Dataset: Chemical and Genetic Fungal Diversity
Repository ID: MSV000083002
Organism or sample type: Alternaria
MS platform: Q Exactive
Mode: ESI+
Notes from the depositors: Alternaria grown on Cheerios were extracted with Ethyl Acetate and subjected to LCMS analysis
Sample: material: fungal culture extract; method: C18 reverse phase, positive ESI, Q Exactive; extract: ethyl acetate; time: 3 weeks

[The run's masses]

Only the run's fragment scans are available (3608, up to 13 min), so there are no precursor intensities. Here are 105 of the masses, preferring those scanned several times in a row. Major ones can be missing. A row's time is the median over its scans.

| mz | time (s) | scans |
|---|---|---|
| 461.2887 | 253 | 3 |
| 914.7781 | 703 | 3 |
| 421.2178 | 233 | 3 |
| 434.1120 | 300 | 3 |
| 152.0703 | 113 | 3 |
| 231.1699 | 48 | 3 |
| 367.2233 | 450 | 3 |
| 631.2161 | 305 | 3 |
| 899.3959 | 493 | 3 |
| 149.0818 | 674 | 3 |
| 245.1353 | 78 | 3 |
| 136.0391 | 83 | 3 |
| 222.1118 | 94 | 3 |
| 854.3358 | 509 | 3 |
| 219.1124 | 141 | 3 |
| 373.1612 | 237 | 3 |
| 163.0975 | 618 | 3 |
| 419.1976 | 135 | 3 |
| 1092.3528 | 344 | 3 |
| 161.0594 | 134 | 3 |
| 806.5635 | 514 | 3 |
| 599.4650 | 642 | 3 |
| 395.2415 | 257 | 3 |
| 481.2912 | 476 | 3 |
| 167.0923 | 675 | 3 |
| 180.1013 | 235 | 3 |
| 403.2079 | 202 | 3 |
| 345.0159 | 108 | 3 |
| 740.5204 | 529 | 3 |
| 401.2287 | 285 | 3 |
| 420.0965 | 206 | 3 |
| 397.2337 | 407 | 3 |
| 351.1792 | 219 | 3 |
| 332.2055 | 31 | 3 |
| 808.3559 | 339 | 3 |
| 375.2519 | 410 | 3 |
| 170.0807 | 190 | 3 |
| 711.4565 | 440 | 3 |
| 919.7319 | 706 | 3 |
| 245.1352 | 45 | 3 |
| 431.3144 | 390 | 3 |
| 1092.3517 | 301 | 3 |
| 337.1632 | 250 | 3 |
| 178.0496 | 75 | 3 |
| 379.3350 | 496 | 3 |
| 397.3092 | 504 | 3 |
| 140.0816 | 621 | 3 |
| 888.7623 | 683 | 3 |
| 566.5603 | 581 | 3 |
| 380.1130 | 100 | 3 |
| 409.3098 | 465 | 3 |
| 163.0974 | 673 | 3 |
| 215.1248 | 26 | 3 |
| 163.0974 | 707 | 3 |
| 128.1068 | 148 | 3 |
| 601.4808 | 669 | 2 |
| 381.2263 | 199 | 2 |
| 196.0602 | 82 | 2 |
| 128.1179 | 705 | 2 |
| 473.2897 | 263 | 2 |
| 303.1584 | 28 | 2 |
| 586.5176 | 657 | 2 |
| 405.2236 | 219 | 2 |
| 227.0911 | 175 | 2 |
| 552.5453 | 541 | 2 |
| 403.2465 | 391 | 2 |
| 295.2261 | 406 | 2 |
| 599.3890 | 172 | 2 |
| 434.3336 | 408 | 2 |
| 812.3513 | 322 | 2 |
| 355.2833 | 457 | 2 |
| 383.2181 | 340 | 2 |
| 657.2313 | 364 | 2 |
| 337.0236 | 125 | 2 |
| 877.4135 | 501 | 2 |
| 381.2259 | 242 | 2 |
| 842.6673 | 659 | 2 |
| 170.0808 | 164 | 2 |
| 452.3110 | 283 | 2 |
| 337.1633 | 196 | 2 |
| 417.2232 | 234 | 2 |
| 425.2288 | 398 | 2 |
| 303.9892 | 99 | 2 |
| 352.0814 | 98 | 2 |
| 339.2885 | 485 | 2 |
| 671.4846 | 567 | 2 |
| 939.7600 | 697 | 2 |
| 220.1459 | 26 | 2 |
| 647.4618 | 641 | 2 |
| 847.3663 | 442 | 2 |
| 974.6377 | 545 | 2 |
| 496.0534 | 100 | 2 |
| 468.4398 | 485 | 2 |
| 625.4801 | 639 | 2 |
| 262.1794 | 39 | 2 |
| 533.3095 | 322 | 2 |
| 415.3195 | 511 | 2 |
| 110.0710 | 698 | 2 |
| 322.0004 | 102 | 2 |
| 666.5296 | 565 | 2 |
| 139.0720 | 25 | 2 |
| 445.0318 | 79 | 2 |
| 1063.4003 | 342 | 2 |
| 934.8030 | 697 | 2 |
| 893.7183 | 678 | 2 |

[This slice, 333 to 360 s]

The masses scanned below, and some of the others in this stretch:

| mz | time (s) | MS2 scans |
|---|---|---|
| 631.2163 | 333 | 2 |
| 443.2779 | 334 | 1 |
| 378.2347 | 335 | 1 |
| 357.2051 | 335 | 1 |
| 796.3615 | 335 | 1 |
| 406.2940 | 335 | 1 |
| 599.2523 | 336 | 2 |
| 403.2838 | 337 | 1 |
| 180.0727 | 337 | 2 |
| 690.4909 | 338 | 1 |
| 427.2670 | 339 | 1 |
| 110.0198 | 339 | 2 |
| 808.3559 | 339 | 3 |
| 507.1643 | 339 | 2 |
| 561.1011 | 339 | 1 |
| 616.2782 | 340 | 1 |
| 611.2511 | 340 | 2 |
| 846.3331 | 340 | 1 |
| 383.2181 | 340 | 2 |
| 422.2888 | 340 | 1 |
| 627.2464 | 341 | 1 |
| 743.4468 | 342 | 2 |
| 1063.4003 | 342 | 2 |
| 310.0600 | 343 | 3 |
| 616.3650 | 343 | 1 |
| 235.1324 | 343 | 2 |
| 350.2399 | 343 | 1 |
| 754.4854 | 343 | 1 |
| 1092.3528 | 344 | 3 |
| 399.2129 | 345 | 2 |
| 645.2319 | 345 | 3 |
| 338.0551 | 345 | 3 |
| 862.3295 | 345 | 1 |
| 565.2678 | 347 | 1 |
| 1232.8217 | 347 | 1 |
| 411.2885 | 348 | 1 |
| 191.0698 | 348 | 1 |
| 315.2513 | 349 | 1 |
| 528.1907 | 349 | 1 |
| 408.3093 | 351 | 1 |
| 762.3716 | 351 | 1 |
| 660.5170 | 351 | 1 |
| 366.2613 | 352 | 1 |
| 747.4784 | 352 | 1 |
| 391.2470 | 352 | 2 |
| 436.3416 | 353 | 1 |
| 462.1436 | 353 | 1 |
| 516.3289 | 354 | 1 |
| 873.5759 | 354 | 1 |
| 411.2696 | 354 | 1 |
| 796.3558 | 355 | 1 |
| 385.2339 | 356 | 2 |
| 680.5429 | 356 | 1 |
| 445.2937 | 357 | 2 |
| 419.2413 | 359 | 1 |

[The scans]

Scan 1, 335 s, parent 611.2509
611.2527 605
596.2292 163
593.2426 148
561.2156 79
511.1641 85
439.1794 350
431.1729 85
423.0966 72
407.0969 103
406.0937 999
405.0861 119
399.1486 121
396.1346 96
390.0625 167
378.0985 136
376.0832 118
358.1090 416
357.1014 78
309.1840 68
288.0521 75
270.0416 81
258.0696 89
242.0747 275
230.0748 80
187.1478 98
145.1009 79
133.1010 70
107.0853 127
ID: Formula C29H32F2N8O5 ([M+H]+), rings plus double bonds: 17. No structure assigned.
Assigned peaks:
  611.2527 C29H33F2N8O5+ precursor
  596.2292 C28H30F2N8O5+•
  593.2426 C29H31F2N8O4+
  561.2156 C28H27F2N8O3+
  511.1641 C23H21F2N8O4+
  423.0966 C15H13F2N8O5+
  378.0985 C19H13FN5O3+
  288.0521 C12H7FN5O3+
  187.1478 C14H19+
  145.1009 C11H13+
  133.1010 C10H13+
  107.0853 C8H11+

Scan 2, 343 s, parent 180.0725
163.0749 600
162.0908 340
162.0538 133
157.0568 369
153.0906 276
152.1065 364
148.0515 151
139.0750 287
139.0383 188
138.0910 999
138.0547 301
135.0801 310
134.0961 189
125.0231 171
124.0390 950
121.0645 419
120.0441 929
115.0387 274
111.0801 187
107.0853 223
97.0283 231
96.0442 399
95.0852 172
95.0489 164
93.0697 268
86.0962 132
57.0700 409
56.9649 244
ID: By mass alone: 134.0961 C9H12N+, 107.0853 C8H11+, 97.0283 C5H5O2+, 96.0442 C5H6NO+, 57.0700 C4H9+.

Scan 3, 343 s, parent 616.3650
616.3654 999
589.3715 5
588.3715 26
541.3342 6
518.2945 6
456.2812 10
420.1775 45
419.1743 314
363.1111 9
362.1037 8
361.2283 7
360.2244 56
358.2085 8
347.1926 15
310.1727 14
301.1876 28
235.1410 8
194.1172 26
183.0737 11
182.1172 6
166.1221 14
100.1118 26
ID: C30H51N5NaO7+; most likely C30H51N5O7 as [M+Na]+. No structure assigned.

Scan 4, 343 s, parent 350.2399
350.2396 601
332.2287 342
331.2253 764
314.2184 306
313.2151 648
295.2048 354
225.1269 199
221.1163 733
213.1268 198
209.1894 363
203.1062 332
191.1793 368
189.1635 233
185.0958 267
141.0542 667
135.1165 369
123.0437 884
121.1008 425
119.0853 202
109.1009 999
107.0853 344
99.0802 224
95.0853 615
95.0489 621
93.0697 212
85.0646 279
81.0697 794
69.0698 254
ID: Composition C21H33O4+; not identified further. What was isolated is the M+1 isotope of that ion.

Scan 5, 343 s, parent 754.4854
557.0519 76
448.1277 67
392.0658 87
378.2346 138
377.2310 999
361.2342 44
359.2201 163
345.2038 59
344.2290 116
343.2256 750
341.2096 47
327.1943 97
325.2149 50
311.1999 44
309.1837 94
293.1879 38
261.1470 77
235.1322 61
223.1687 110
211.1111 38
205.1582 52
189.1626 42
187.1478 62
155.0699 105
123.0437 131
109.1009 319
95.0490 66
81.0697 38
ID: By mass alone: 155.0699 C8H11O3+, 123.0437 C7H7O2+, 109.1009 C8H13+, 95.0490 C6H7O+.

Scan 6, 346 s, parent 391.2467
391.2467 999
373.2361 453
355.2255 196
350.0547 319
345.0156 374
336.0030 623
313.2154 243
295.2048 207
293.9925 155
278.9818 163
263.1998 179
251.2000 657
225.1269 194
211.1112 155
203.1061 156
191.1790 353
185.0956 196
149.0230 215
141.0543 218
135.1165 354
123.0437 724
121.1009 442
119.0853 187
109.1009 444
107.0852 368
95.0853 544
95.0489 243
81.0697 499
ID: C23H35O5+; most likely C23H34O5 as [M+H]+. No structure assigned.
Assigned peaks:
  391.2467 C23H35O5+ precursor
  373.2361 C23H33O4+
  355.2255 C23H31O3+
  313.2154 C21H29O2+
  295.2048 C21H27O+
  263.1998 C17H27O2+
  251.2000 C16H27O2+
  211.1112 C15H15O+
  203.1061 C13H15O2+
  191.1790 C14H23+
  185.0956 C13H13O+
  149.0230 C8H5O3+
  141.0543 C7H9O3+
  135.1165 C10H15+
  123.0437 C7H7O2+
  119.0853 C9H11+
  109.1009 C8H13+
  107.0852 C8H11+
  95.0853 C7H11+
  95.0489 C6H7O+
  81.0697 C6H9+

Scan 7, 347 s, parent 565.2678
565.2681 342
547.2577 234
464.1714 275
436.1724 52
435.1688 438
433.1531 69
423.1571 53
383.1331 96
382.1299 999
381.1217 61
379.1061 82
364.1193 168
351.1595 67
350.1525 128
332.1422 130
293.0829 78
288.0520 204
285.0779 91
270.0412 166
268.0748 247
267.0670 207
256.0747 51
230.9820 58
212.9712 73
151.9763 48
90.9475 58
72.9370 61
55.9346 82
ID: Tentative formulas, best first: C35H37N2O5+, score 0.90; C27H41N4O7S+, score 0.10. Top candidate: [M+H]+ of C35H36N2O5. Assuming C35H37N2O5+: fragments: 547.2577 C35H35N2O4+, 435.1688 C28H23N2O3+, 433.1531 C28H21N2O3+, 423.1571 C28H23O4+, 381.1217 C24H17N2O3+, 379.1061 C24H15N2O3+, 351.1595 C22H23O4+, 350.1525 C25H20NO+, 332.1422 C25H18N+, 268.0748 C19H10NO+, 256.0747 C18H10NO+. Mass differences fit H2O to 547.2577.

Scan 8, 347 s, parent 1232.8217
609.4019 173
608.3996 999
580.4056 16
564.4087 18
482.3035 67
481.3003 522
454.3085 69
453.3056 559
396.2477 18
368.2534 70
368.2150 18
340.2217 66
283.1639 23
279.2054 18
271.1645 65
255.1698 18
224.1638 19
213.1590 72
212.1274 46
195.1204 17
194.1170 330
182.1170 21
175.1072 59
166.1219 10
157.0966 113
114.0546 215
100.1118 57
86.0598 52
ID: C62H110N11O14+; most likely C31H53N5O7 as [2M+NH4]+. No structure assigned. This ion alone may not settle the call.
Assigned peaks:
  368.2534 C19H34N3O4+
  340.2217 C17H30N3O4+
  271.1645 C13H23N2O4+
  213.1590 C11H21N2O2+
  212.1274 C11H18NO3+
  194.1170 C11H16NO2+
  175.1072 C7H15N2O3+
  157.0966 C7H13N2O2+
  114.0546 C5H8NO2+
  100.1118 C6H14N+
  86.0598 C4H8NO+

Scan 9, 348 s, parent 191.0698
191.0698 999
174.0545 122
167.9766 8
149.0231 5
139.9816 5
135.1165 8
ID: Composition C11H11O3+; not identified further. This scan alone may not settle the call.

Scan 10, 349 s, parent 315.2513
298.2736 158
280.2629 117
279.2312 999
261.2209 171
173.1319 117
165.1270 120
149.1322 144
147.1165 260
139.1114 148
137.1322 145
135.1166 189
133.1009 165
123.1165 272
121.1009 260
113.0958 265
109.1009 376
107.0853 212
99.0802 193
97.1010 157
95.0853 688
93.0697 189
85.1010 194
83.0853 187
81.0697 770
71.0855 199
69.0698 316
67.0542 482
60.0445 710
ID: Tentatively the lipid FA 18:1;O2 (C18H34O4, [M+H]+).
Assigned peaks:
  279.2312 C18H31O2+
  261.2209 C18H29O+
  173.1319 C13H17+
  165.1270 C11H17O+
  149.1322 C11H17+
  147.1165 C11H15+
  139.1114 C9H15O+
  137.1322 C10H17+
  135.1166 C10H15+
  133.1009 C10H13+
  123.1165 C9H15+
  113.0958 C7H13O+
  109.1009 C8H13+
  107.0853 C8H11+
  99.0802 C6H11O+
  97.1010 C7H13+
  95.0853 C7H11+
  93.0697 C7H9+
  85.1010 C6H13+
  83.0853 C6H11+
  81.0697 C6H9+
  71.0855 C5H11+
  69.0698 C5H9+
  67.0542 C5H7+

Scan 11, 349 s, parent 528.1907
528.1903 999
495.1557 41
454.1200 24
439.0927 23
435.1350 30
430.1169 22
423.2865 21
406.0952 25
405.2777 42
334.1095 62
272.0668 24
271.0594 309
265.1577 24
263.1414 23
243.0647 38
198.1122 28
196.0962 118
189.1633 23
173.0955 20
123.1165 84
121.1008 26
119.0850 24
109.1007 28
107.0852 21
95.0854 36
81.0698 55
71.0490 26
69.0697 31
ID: Tentatively Adavivint, CC(C)CC(=O)Nc1cncc(-c2ccc3[nH]nc(-c4nc5c(-c6cccc(F)c6)cncc5[nH]4)c3c2)c1 (C29H24FN7O, [M+Na]+). This scan alone may not settle the call.
Candidates for C29H24FN7O [M+Na]+, with the chance of each:
  Adavivint, CC(C)CC(=O)Nc1cncc(-c2ccc3[nH]nc(-c4nc5c(-c6cccc(F)c6)cncc5[nH]4)c3c2)c1: 0.51
  something else: 0.49
Assigned peaks:
  528.1903 C29H24FN7NaO+ precursor
  435.1350 C25H16FN6O+
  430.1169 C23H14FN7Na+
  334.1095 C18H13FN5O+
  265.1577 C19H21O+
  263.1414 C12H16FN6+
  243.0647 C10H9FN4NaO+
  196.0962 C6H12FN5Na+
  173.0955 C12H13O+
  123.1165 C9H15+
  119.0850 C9H11+
  109.1007 C8H13+
  107.0852 C8H11+
  95.0854 C7H11+
  81.0698 C6H9+
  71.0490 C4H7O+
  69.0697 C5H9+

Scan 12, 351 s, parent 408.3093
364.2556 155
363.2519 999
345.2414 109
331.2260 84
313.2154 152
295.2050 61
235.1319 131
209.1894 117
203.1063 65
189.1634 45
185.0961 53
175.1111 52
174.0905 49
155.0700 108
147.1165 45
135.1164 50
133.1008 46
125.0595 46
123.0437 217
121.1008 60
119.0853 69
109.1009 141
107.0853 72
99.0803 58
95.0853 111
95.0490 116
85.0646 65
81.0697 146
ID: C24H42NO4+; most likely C24H38O4 as [M+NH4]+. No structure assigned.
Assigned peaks:
  363.2519 C22H35O4+
  345.2414 C22H33O3+
  331.2260 C21H31O3+
  313.2154 C21H29O2+
  295.2050 C21H27O+
  235.1319 C14H19O3+
  209.1894 C14H25O+
  203.1063 C13H15O2+
  189.1634 C14H21+
  185.0961 C13H13O+
  175.1111 C12H15O+
  174.0905 C11H12NO+
  155.0700 C8H11O3+
  147.1165 C11H15+
  135.1164 C10H15+
  133.1008 C10H13+
  125.0595 C7H9O2+
  123.0437 C7H7O2+
  119.0853 C9H11+
  109.1009 C8H13+
  107.0853 C8H11+
  99.0803 C6H11O+
  95.0853 C7H11+
  95.0490 C6H7O+
  85.0646 C5H9O+
  81.0697 C6H9+

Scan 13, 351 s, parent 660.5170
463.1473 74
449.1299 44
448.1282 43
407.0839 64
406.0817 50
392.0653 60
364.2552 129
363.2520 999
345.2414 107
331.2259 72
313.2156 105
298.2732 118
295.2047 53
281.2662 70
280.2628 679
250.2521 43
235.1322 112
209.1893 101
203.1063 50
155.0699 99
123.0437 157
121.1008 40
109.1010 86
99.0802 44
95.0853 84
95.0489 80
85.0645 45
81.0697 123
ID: Tentative composition C38H71NNaO6+. This ion alone may not settle the call.
Assigned peaks:
  363.2520 C22H35O4+
  345.2414 C22H33O3+
  331.2259 C21H31O3+
  313.2156 C21H29O2+
  298.2732 C18H36NO2+
  295.2047 C21H27O+
  280.2628 C18H34NO+
  250.2521 C17H32N+
  235.1322 C14H19O3+
  209.1893 C14H25O+
  203.1063 C13H15O2+
  155.0699 C8H11O3+
  123.0437 C7H7O2+
  109.1010 C8H13+
  99.0802 C6H11O+
  95.0853 C7H11+
  95.0489 C6H7O+
  85.0645 C5H9O+
  81.0697 C6H9+

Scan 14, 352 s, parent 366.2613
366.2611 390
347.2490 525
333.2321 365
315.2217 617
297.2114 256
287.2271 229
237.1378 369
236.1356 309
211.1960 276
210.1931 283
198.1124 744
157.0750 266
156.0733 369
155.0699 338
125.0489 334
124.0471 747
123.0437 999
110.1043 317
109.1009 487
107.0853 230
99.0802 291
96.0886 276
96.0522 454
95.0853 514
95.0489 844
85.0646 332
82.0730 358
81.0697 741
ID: By mass alone: 155.0699 C8H11O3+, 123.0437 C7H7O2+, 109.1009 C8H13+, 107.0853 C8H11+, 99.0802 C6H11O+, 95.0853 C7H11+, 95.0489 C6H7O+, 85.0646 C5H9O+, 81.0697 C6H9+.

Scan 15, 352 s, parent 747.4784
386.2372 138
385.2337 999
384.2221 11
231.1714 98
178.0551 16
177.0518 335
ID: Tentative composition C44H68NaO8+. Class: Prenol lipids.
Assigned peaks:
  385.2337 C22H34NaO4+
  231.1714 C14H24NaO+
  177.0518 C8H10NaO3+

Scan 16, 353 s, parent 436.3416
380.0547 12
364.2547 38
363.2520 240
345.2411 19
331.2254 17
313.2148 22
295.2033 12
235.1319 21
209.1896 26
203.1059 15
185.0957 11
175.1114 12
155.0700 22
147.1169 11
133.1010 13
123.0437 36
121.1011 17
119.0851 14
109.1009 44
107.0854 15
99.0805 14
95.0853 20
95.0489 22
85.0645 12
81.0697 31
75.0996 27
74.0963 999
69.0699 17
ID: C26H46NO4+; most likely C26H45NO4 as [M+H]+. No structure assigned.
Assigned peaks:
  363.2520 C22H35O4+
  109.1009 C8H13+
  74.0963 C4H12N+

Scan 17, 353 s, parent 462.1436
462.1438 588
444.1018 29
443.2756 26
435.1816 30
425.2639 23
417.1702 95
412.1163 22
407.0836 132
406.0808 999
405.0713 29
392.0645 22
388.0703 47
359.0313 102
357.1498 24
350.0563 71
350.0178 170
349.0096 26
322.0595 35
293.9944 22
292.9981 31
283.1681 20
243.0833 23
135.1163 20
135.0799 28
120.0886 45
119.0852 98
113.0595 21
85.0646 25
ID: Mass differences fit C4H8 to 406.0808. By mass alone: 119.0852 C9H11+.

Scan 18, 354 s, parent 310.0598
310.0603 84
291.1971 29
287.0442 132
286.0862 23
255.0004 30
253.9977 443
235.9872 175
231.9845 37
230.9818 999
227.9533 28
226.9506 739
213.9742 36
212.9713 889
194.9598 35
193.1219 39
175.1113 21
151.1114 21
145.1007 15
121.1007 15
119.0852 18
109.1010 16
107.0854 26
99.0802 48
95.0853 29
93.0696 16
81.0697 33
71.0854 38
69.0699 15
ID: Reads as inorganic or metal-containing ion.

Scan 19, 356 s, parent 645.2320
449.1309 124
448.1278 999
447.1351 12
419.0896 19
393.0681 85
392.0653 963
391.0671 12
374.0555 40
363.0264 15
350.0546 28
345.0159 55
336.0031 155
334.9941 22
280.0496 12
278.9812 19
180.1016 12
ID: Tentative composition C33H39O13+. What was isolated is the M+2 isotope of that ion.

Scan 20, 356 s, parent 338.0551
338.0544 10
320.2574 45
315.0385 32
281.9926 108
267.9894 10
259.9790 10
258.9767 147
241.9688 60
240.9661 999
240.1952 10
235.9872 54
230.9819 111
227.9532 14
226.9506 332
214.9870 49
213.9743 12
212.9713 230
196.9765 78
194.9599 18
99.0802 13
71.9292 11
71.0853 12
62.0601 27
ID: Reads as inorganic or metal-containing ion.

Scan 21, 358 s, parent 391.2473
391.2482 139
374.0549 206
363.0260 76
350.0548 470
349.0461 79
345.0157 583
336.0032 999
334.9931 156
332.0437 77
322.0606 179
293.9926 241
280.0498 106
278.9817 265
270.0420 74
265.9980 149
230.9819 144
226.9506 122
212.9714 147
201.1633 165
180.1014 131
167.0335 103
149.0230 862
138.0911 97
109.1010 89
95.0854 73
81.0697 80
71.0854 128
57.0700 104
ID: Composition C23H35O5+; not identified further. This scan alone may not settle the call. Much of the strong signal is not assigned to this ion.

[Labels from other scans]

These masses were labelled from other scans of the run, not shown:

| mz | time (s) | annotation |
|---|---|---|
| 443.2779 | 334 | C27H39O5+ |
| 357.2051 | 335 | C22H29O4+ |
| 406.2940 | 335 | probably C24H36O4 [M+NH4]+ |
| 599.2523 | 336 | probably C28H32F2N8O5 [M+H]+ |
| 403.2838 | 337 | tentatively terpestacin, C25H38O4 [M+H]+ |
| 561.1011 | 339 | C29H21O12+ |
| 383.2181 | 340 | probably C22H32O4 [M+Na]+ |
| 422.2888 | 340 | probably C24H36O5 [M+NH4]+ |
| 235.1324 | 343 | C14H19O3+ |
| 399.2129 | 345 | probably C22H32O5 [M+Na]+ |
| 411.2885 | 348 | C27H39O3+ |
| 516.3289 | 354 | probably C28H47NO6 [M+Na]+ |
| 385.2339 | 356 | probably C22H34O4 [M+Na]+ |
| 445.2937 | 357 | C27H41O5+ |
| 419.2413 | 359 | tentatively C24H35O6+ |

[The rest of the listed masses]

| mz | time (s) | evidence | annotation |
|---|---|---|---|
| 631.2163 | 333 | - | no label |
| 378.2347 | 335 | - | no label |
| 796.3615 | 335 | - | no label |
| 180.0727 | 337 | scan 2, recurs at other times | no label (perhaps background, or a peak's tail) |
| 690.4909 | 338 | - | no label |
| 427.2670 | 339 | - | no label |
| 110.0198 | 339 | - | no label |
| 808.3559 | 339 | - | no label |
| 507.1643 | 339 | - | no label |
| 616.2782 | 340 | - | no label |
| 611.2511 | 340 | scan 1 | probably C29H32F2N8O5 [M+H]+ |
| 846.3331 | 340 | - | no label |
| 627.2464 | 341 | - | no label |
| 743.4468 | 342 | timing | probably [2M+Na]+ of the molecule that gives 383.2181 (C22H32O4) |
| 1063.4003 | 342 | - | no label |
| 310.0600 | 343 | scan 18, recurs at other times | probably an inorganic or metal-containing ion (perhaps background, or a peak's tail) |
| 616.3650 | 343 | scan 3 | probably C30H51N5O7 [M+Na]+ |
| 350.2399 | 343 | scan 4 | perhaps an isotope peak of C21H33O4+ |
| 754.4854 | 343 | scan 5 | no label |
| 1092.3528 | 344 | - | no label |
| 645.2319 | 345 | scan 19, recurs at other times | perhaps an isotope peak of C33H39O13+ (perhaps background, or a peak's tail) |
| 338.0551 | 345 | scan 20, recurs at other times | probably an inorganic or metal-containing ion (perhaps background, or a peak's tail) |
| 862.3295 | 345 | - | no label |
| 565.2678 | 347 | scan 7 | no label |
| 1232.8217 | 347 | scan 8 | probably C31H53N5O7 [2M+NH4]+ |
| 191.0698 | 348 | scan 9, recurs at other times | probably C11H11O3+ (perhaps background, or a peak's tail) |
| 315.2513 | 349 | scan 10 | tentatively FA 18:1;O2, C18H34O4 [M+H]+ |
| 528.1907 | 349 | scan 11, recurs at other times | tentatively Adavivint, C29H24FN7O [M+Na]+ (perhaps background, or a peak's tail) |
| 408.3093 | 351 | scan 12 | probably C24H38O4 [M+NH4]+ |
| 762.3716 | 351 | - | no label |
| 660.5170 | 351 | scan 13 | tentatively C38H71NNaO6+ |
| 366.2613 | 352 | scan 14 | no label |
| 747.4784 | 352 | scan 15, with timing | probably [2M+Na]+ of the molecule that gives 385.2339 (C22H34O4) |
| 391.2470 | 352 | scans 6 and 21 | probably C23H34O5 [M+H]+ |
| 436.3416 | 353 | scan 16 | probably C26H45NO4 [M+H]+ |
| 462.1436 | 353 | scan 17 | no label |
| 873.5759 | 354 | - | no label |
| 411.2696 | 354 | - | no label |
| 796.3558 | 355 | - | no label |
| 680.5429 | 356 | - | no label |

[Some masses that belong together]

- At 340 s, 2 masses probably come from one molecule, C22H32O4: 383.2181 [M+Na]+ and 743.4468 [2M+Na]+.
- At 356 s, 2 masses probably come from one molecule, C22H34O4: 385.2339 [M+Na]+ and 747.4784 [2M+Na]+.